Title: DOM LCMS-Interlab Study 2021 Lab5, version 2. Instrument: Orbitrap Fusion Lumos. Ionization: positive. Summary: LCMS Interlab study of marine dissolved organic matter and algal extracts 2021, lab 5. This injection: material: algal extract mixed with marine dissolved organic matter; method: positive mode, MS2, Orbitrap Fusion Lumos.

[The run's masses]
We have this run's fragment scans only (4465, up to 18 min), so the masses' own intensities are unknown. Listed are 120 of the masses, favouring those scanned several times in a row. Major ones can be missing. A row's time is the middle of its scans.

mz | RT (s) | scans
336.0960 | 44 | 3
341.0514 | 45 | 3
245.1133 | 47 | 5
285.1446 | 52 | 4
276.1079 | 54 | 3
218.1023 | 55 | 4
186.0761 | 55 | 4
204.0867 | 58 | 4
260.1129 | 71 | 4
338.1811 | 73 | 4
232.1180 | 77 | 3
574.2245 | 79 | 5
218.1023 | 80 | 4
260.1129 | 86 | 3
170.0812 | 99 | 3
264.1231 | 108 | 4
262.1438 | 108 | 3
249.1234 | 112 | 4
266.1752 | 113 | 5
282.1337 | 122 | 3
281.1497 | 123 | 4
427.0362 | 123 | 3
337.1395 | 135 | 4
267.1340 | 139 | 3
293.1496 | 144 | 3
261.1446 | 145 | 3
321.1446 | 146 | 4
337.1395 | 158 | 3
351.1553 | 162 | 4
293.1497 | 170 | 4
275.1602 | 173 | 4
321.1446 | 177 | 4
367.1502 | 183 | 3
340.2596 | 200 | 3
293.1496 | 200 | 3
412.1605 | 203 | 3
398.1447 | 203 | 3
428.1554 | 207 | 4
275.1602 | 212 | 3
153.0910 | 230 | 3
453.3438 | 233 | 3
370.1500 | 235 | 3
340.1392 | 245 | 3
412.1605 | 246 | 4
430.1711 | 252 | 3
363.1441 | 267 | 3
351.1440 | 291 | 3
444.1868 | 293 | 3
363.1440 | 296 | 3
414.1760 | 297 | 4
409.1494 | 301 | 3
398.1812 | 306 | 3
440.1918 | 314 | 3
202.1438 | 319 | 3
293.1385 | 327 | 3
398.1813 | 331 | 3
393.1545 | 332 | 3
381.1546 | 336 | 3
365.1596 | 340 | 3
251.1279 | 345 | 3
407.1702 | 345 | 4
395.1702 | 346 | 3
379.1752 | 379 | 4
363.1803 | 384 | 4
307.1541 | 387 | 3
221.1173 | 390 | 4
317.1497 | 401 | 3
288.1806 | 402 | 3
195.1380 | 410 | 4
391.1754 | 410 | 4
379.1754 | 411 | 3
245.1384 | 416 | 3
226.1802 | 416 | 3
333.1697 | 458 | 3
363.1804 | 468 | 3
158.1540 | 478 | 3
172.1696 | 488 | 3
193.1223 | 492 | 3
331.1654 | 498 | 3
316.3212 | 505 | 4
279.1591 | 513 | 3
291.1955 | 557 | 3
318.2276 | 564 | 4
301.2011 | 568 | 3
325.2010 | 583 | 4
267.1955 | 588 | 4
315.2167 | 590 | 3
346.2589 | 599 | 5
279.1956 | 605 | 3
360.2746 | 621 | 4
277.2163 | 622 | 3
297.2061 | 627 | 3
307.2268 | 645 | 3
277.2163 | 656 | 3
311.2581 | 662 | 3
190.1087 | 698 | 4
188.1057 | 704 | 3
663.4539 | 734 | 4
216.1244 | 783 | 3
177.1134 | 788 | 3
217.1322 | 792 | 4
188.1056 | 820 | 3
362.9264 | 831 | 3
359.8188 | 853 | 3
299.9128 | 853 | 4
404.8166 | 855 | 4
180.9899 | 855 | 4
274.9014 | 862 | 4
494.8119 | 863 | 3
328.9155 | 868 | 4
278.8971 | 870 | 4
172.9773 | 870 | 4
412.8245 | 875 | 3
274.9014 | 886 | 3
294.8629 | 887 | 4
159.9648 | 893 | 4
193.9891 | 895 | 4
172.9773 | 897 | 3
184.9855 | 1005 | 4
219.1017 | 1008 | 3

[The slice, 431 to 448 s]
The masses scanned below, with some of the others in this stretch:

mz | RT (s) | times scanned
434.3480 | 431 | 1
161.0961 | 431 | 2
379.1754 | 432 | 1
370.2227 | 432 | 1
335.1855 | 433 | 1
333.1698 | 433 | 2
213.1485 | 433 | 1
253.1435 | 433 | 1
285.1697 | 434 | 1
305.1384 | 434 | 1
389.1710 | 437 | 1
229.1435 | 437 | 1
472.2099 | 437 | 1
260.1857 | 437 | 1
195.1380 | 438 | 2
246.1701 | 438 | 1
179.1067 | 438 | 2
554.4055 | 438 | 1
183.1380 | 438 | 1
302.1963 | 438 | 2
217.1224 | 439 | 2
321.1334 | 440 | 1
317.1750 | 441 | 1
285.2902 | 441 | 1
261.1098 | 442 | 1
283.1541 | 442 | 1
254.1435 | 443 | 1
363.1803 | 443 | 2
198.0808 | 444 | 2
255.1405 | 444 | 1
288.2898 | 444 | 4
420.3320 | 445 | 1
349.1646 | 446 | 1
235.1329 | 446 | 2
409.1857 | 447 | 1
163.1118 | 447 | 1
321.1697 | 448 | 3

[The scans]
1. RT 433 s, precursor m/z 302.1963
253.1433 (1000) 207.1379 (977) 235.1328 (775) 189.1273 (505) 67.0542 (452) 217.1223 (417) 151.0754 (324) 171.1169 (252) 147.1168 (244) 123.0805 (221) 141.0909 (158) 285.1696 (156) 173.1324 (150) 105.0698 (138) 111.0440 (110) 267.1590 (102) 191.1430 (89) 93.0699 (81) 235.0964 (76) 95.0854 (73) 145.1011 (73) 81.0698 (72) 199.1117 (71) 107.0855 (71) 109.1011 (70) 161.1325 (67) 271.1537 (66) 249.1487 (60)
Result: Composition C15H28NO5+; not identified further.
Annotated peaks: 67.0542: C5H7+ | 81.0698: C6H9+ | 93.0699: C7H9+ | 95.0854: C7H11+ | 105.0698: C8H9+ | 107.0855: C8H11+ | 109.1011: C8H13+ | 111.0440: C6H7O2+ | 123.0805: C8H11O+ | 141.0909: C8H13O2+ | 145.1011: C11H13+ | 147.1168: C11H15+ | 151.0754: C9H11O2+ | 161.1325: C12H17+ | 171.1169: C13H15+ | 173.1324: C13H17+ | 189.1273: C13H17O+ | 191.1430: C13H19O+ | 199.1117: C14H15O+ | 207.1379: C13H19O2+ | 217.1223: C14H17O2+ | 235.1328: C14H19O3+ | 249.1487: C15H21O3+ | 253.1433: C14H21O4+ | 267.1590: C15H23O4+ | 271.1537: C14H23O5+ | 285.1696: C15H25O5+

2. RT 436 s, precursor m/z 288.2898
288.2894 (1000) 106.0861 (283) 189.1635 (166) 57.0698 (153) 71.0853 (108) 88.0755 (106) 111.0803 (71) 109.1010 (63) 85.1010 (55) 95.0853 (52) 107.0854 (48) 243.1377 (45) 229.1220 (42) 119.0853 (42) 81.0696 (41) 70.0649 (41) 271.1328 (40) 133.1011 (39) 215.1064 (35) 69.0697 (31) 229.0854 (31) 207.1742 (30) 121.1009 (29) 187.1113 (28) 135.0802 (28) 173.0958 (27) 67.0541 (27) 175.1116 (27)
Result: Ion formula probably C17H38NO2+.
Annotated peaks: 57.0698: C4H9+ | 67.0541: C5H7+ | 69.0697: C5H9+ | 70.0649: C4H8N+ | 71.0853: C5H11+ | 81.0696: C6H9+ | 85.1010: C6H13+ | 88.0755: C4H10NO+ | 95.0853: C7H11+ | 106.0861: C4H12NO2+ | 107.0854: C8H11+ | 109.1010: C8H13+ | 111.0803: C7H11O+ | 121.1009: C9H13+ | 288.2894: C17H38NO2+ (precursor)

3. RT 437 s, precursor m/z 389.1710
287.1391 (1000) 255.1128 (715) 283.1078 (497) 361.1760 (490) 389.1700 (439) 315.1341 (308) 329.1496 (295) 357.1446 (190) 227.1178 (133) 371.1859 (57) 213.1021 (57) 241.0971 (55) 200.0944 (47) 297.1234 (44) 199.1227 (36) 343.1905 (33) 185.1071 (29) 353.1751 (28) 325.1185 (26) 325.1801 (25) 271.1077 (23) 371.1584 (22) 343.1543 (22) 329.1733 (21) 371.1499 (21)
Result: C20H25N2O6+; most likely C20H24N2O6 as [M+H]+. No structure assigned.
Annotated peaks: 213.1021: C13H13N2O+ | 227.1178: C14H15N2O+ | 241.0971: C14H13N2O2+ | 255.1128: C15H15N2O2+ | 283.1078: C16H15N2O3+ | 287.1391: C16H19N2O3+ | 297.1234: C17H17N2O3+ | 315.1341: C17H19N2O4+ | 329.1496: C18H21N2O4+ | 357.1446: C19H21N2O5+ | 361.1760: C19H25N2O5+ | 389.1700: C20H25N2O6+ (precursor)

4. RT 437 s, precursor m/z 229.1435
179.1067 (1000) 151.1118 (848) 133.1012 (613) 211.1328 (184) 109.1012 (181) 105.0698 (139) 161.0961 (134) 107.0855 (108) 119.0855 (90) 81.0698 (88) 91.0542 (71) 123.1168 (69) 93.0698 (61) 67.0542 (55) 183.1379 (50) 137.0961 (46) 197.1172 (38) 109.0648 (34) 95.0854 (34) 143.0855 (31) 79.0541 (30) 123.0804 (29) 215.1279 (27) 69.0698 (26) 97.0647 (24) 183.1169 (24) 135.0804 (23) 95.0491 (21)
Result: C12H21O4+; most likely C12H20O4 as [M+H]+. No structure assigned.
Annotated peaks: 67.0542: C5H7+ | 81.0698: C6H9+ | 91.0542: C7H7+ | 93.0698: C7H9+ | 105.0698: C8H9+ | 107.0855: C8H11+ | 109.1012: C8H13+ | 119.0855: C9H11+ | 123.1168: C9H15+ | 133.1012: C10H13+ | 137.0961: C9H13O+ | 151.1118: C10H15O+ | 161.0961: C11H13O+ | 179.1067: C11H15O2+ | 183.1379: C11H19O2+ | 211.1328: C12H19O3+

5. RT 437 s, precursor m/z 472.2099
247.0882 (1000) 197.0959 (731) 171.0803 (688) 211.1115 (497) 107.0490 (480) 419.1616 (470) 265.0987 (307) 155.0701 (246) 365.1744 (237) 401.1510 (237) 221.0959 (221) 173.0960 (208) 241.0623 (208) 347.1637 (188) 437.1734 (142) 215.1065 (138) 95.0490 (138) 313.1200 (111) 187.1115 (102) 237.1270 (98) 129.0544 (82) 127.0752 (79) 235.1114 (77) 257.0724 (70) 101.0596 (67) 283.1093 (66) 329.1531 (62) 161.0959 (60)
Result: Ion formula probably C23H35ClNO7+.
Annotated peaks: 95.0490: C6H7O+ | 101.0596: C5H9O2+ | 107.0490: C7H7O+ | 127.0752: C7H11O2+ | 129.0544: C6H9O3+ | 155.0701: C8H11O3+ | 161.0959: C11H13O+ | 171.0803: C12H11O+ | 173.0960: C12H13O+ | 187.1115: C13H15O+ | 197.0959: C14H13O+ | 211.1115: C15H15O+ | 215.1065: C14H15O2+ | 221.0959: C16H13O+ | 235.1114: C17H15O+ | 237.1270: C17H17O+ | 241.0623: C12H14ClO3+ | 247.0882: C15H16ClO+ | 257.0724: C16H14ClO+ | 265.0987: C15H18ClO2+ | 283.1093: C15H20ClO3+ | 313.1200: C16H22ClO4+ | 347.1637: C20H26ClNO2+• | 365.1744: C20H28ClNO3+• | 401.1510: C23H26ClO4+ | 419.1616: C23H28ClO5+

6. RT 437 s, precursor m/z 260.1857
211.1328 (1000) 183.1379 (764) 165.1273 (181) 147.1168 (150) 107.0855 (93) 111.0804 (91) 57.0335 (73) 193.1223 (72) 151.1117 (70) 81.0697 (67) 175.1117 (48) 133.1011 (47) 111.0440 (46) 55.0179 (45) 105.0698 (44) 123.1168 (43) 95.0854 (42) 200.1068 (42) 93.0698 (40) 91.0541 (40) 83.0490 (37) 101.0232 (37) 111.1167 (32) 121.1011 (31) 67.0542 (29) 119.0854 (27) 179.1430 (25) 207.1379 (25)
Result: Composition C13H26NO4+; not identified further.
Annotated peaks: 55.0179: C3H3O+ | 57.0335: C3H5O+ | 81.0697: C6H9+ | 93.0698: C7H9+ | 95.0854: C7H11+ | 105.0698: C8H9+ | 107.0855: C8H11+ | 111.0440: C6H7O2+ | 111.0804: C7H11O+ | 123.1168: C9H15+ | 133.1011: C10H13+ | 147.1168: C11H15+ | 151.1117: C10H15O+ | 165.1273: C11H17O+ | 175.1117: C12H15O+ | 183.1379: C11H19O2+ | 193.1223: C12H17O2+ | 211.1328: C12H19O3+

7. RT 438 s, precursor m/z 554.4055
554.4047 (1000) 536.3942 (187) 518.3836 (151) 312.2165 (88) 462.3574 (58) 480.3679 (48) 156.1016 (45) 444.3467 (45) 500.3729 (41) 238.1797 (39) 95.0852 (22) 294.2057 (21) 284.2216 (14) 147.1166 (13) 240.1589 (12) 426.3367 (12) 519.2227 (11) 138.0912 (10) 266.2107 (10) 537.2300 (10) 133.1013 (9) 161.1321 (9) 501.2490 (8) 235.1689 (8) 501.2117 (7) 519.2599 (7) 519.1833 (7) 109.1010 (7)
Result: Composition C31H56NO7+; not identified further.
Annotated peaks: 95.0852: C7H11+ | 133.1013: C10H13+ | 138.0912: C8H12NO+ | 147.1166: C11H15+ | 156.1016: C8H14NO2+ | 161.1321: C12H17+ | 235.1689: C15H23O2+ | 238.1797: C14H24NO2+ | 240.1589: C13H22NO3+ | 266.2107: C16H28NO2+ | 284.2216: C16H30NO3+ | 294.2057: C17H28NO3+ | 312.2165: C17H30NO4+ | 426.3367: C28H44NO2+ | 444.3467: C28H46NO3+ | 462.3574: C28H48NO4+ | 480.3679: C28H50NO5+ | 500.3729: C31H50NO4+ | 518.3836: C31H52NO5+ | 536.3942: C31H54NO6+ | 554.4047: C31H56NO7+ (precursor)

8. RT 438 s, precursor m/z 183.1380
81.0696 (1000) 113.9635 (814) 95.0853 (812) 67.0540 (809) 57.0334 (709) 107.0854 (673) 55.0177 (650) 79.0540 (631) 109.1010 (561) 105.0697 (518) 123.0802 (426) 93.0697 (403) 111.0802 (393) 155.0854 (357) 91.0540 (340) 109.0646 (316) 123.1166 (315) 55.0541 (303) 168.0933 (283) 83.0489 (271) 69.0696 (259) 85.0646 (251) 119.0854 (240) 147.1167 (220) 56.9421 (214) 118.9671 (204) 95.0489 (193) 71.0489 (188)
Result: C11H19O2+; most likely C11H18O2 as [M+H]+. No structure assigned.
Annotated peaks: 55.0177: C3H3O+ | 55.0541: C4H7+ | 57.0334: C3H5O+ | 67.0540: C5H7+ | 69.0696: C5H9+ | 71.0489: C4H7O+ | 79.0540: C6H7+ | 81.0696: C6H9+ | 83.0489: C5H7O+ | 85.0646: C5H9O+ | 91.0540: C7H7+ | 93.0697: C7H9+ | 95.0489: C6H7O+ | 95.0853: C7H11+ | 105.0697: C8H9+ | 107.0854: C8H11+ | 109.0646: C7H9O+ | 109.1010: C8H13+ | 111.0802: C7H11O+ | 119.0854: C9H11+ | 123.0802: C8H11O+ | 123.1166: C9H15+ | 147.1167: C11H15+

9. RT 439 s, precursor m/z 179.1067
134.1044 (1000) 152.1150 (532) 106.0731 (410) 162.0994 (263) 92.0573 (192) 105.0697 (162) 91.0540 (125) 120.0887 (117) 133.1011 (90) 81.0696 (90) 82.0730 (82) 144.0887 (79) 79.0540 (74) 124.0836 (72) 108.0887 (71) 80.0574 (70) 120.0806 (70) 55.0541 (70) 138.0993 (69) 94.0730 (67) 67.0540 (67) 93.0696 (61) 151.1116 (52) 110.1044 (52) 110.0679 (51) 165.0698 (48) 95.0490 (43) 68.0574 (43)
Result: Ion formula probably C11H15O2+. Some main peaks are unassigned, so the spectrum may be mixed.

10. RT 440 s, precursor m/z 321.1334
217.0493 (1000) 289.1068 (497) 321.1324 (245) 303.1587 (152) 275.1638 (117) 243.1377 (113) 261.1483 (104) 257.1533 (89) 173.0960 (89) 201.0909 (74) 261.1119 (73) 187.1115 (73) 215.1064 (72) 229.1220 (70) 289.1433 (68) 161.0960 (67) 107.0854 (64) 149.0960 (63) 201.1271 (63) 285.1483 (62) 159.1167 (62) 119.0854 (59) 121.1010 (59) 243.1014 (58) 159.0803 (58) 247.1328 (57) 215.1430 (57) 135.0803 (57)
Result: C17H21O6+; most likely C17H20O6 as [M+H]+. No structure assigned.
Annotated peaks: 107.0854: C8H11+ | 119.0854: C9H11+ | 121.1010: C9H13+ | 135.0803: C9H11O+ | 149.0960: C10H13O+ | 159.0803: C11H11O+ | 159.1167: C12H15+ | 161.0960: C11H13O+ | 173.0960: C12H13O+ | 187.1115: C13H15O+ | 201.0909: C13H13O2+ | 201.1271: C14H17O+ | 215.1064: C14H15O2+ | 215.1430: C15H19O+ | 217.0493: C12H9O4+ | 229.1220: C15H17O2+ | 243.1014: C15H15O3+ | 243.1377: C16H19O2+ | 247.1328: C15H19O3+ | 261.1119: C15H17O4+ | 289.1068: C16H17O5+ | 321.1324: C17H21O6+ (precursor)

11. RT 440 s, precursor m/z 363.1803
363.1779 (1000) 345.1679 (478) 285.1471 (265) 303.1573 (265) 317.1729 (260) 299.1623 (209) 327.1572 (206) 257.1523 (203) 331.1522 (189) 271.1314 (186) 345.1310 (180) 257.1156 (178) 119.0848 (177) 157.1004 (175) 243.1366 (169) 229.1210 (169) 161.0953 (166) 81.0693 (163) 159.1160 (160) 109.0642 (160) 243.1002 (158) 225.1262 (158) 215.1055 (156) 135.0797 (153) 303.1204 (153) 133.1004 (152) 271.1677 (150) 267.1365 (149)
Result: Composition C20H27O6+; not identified further.
Annotated peaks: 81.0693: C6H9+ | 109.0642: C7H9O+ | 119.0848: C9H11+ | 133.1004: C10H13+ | 135.0797: C9H11O+ | 157.1004: C12H13+ | 159.1160: C12H15+ | 161.0953: C11H13O+ | 215.1055: C14H15O2+ | 225.1262: C16H17O+ | 229.1210: C15H17O2+ | 243.1002: C15H15O3+ | 243.1366: C16H19O2+ | 257.1523: C17H21O2+ | 267.1365: C18H19O2+ | 271.1314: C17H19O3+ | 285.1471: C18H21O3+ | 345.1679: C20H25O5+ | 363.1779: C20H27O6+ (precursor)

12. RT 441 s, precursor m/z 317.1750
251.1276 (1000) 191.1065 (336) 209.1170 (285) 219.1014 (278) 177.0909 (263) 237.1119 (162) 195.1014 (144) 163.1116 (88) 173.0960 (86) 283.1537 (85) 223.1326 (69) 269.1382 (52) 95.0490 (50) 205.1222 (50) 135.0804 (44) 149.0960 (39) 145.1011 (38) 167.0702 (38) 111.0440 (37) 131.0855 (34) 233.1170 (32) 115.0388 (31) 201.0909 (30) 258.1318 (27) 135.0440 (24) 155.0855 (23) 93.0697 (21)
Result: Ion formula probably C19H25O4+.
Annotated peaks: 95.0490: C6H7O+ | 135.0804: C9H11O+ | 163.1116: C11H15O+ | 173.0960: C12H13O+ | 177.0909: C11H13O2+ | 191.1065: C12H15O2+ | 195.1014: C11H15O3+ | 205.1222: C13H17O2+ | 209.1170: C12H17O3+ | 219.1014: C13H15O3+ | 223.1326: C13H19O3+ | 237.1119: C13H17O4+ | 251.1276: C14H19O4+

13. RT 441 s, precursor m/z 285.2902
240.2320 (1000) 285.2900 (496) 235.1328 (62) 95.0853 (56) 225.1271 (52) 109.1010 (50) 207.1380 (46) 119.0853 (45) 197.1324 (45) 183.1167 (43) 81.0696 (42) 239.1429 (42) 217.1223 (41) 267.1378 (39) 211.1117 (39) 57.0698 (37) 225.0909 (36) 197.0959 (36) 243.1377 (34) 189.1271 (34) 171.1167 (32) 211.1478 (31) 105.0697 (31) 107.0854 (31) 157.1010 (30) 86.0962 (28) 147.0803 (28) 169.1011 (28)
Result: Likely N-[3-(Dimethylamino)propyl]dodecanamide, CCCCCCCCCCCC(=O)NCCCN(C)C or a close isomer (C17H36N2O, [M+H]+). A better scan would help confirm this.
Chance of each structure for C17H36N2O [M+H]+: N-[3-(Dimethylamino)propyl]dodecanamide, CCCCCCCCCCCC(=O)NCCCN(C)C: 30% | none of these: 70%
Annotated peaks: 81.0696: C6H9+ | 95.0853: C7H11+ | 109.1010: C8H13+ | 119.0853: C9H11+ | 240.2320: C15H30NO+ | 285.2900: C17H37N2O+ (precursor)

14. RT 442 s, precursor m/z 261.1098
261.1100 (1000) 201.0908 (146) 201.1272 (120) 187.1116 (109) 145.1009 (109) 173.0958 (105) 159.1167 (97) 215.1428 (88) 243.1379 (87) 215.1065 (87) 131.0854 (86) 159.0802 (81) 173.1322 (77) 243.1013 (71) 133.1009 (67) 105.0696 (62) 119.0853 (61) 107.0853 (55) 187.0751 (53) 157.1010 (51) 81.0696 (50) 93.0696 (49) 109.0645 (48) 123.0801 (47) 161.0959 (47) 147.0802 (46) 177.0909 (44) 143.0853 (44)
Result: Ion formula probably C13H18NaO4+.
Annotated peaks: 81.0696: C6H9+ | 93.0696: C7H9+ | 105.0696: C8H9+ | 107.0853: C8H11+ | 109.0645: C7H9O+ | 119.0853: C9H11+ | 123.0801: C8H11O+ | 131.0854: C10H11+ | 133.1009: C10H13+ | 143.0853: C11H11+ | 145.1009: C11H13+ | 147.0802: C10H11O+ | 157.1010: C12H13+ | 159.0802: C11H11O+ | 159.1167: C12H15+ | 161.0959: C11H13O+ | 173.0958: C12H13O+ | 177.0909: C11H13O2+ | 187.0751: C12H11O2+ | 187.1116: C13H15O+ | 201.0908: C13H13O2+ | 261.1100: C13H18NaO4+ (precursor)

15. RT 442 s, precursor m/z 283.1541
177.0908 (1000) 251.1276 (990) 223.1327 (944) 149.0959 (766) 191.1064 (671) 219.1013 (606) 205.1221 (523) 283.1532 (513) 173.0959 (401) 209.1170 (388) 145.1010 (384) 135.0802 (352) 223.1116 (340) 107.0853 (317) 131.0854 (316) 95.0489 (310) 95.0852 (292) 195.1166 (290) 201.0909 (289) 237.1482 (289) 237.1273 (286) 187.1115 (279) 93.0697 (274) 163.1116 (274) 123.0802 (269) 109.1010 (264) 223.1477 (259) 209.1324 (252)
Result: Composition C15H23O5+; not identified further.
Annotated peaks: 93.0697: C7H9+ | 95.0489: C6H7O+ | 95.0852: C7H11+ | 107.0853: C8H11+ | 109.1010: C8H13+ | 123.0802: C8H11O+ | 131.0854: C10H11+ | 135.0802: C9H11O+ | 145.1010: C11H13+ | 149.0959: C10H13O+ | 163.1116: C11H15O+ | 173.0959: C12H13O+ | 177.0908: C11H13O2+ | 187.1115: C13H15O+ | 191.1064: C12H15O2+ | 201.0909: C13H13O2+ | 205.1221: C13H17O2+ | 209.1170: C12H17O3+ | 219.1013: C13H15O3+ | 223.1327: C13H19O3+ | 237.1482: C14H21O3+ | 251.1276: C14H19O4+ | 283.1532: C15H23O5+ (precursor)

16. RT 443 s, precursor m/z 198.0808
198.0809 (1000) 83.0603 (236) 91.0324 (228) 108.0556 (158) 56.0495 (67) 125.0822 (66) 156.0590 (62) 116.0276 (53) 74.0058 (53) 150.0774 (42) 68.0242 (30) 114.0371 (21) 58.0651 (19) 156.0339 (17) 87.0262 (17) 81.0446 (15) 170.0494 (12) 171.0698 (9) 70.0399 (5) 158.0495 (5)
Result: Composition C7H12N5S+; not identified further. Likely class: Triazines.
Annotated peaks: 56.0495: C3H6N+ | 58.0651: C3H8N+ | 74.0058: C2H4NS+ | 81.0446: C4H5N2+ | 83.0603: C4H7N2+ | 87.0262: C4H7S+ | 91.0324: C2H7N2S+ | 108.0556: C5H6N3+ | 114.0371: C5H8NS+ | 116.0276: C3H6N3S+ | 125.0822: C5H9N4+ | 150.0774: C6H8N5+ | 156.0590: C6H10N3S+ | 170.0494: C5H8N5S+ | 198.0809: C7H12N5S+ (precursor)

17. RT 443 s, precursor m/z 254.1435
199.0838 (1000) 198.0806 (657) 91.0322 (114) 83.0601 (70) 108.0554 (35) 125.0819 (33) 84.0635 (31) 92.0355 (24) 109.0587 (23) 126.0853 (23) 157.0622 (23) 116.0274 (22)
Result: [M+H]+ of C11H19N5S; best candidate, uncertain: Irgarol, CSc1nc(NC2CC2)nc(NC(C)(C)C)n1. Some main peaks are unassigned, so the spectrum may be mixed.

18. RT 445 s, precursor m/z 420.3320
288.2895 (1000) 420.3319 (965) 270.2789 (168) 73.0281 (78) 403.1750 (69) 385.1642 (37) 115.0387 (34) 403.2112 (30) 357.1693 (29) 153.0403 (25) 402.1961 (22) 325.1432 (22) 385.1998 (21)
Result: Ion formula probably C22H46NO6+.
Annotated peaks: 73.0281: C3H5O2+ | 270.2789: C17H36NO+ | 288.2895: C17H38NO2+ | 420.3319: C22H46NO6+ (precursor)

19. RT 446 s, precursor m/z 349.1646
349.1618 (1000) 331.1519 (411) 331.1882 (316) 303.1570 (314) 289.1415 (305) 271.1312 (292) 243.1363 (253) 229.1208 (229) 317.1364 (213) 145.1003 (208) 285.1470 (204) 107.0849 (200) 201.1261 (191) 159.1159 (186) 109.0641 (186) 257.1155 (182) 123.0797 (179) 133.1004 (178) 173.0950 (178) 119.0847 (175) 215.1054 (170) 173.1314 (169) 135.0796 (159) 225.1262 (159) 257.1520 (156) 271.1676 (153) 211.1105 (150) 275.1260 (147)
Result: Composition C19H25O6+; not identified further.
Annotated peaks: 107.0849: C8H11+ | 109.0641: C7H9O+ | 119.0847: C9H11+ | 123.0797: C8H11O+ | 133.1004: C10H13+ | 135.0796: C9H11O+ | 145.1003: C11H13+ | 159.1159: C12H15+ | 173.0950: C12H13O+ | 173.1314: C13H17+ | 201.1261: C14H17O+ | 211.1105: C15H15O+ | 215.1054: C14H15O2+ | 225.1262: C16H17O+ | 285.1470: C18H21O3+ | 349.1618: C19H25O6+ (precursor)

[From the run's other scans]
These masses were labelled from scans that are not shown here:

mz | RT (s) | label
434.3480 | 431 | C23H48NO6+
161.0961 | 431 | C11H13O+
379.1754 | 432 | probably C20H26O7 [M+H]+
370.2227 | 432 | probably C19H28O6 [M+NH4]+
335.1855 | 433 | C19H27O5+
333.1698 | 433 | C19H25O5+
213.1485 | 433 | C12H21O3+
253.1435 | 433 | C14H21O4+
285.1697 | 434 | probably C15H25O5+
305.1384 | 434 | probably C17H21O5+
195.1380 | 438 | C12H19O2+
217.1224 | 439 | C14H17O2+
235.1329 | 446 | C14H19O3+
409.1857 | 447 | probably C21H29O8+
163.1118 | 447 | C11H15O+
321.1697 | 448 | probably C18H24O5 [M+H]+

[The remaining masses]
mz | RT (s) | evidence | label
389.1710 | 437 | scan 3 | probably C20H24N2O6 [M+H]+
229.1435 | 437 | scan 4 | probably C12H20O4 [M+H]+
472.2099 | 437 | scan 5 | tentatively C23H35ClNO7+
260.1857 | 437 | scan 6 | C13H26NO4+
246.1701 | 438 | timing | probably [M+NH4]+ of the molecule that gives 229.1435 (C12H20O4)
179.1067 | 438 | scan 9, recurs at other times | tentatively C11H15O2+ (the spectrum may be mixed) (perhaps background, or a peak's tail)
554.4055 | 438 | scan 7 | C31H56NO7+
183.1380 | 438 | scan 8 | probably C11H18O2 [M+H]+
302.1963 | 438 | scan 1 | C15H28NO5+
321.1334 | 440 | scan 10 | probably C17H20O6 [M+H]+
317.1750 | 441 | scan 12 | tentatively C19H25O4+
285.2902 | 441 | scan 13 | likely N-[3-(Dimethylamino)propyl]dodecanamide or an isomer, C17H36N2O [M+H]+, usually a lab contaminant
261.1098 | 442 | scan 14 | tentatively C13H18NaO4+
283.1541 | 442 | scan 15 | C15H23O5+
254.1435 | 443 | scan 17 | tentatively Irgarol, C11H19N5S [M+H]+ (the spectrum may be mixed)
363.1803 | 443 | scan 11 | C20H27O6+
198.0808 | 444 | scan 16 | C7H12N5S+
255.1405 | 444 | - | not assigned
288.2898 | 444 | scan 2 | tentatively C17H38NO2+
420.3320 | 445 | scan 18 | tentatively C22H46NO6+
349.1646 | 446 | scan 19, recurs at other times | C19H25O6+ (perhaps background, or a peak's tail)

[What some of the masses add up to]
- At 437 s, 2 masses probably come from one molecule, C12H20O4: 229.1435 [M+H]+ and 246.1701 [M+NH4]+.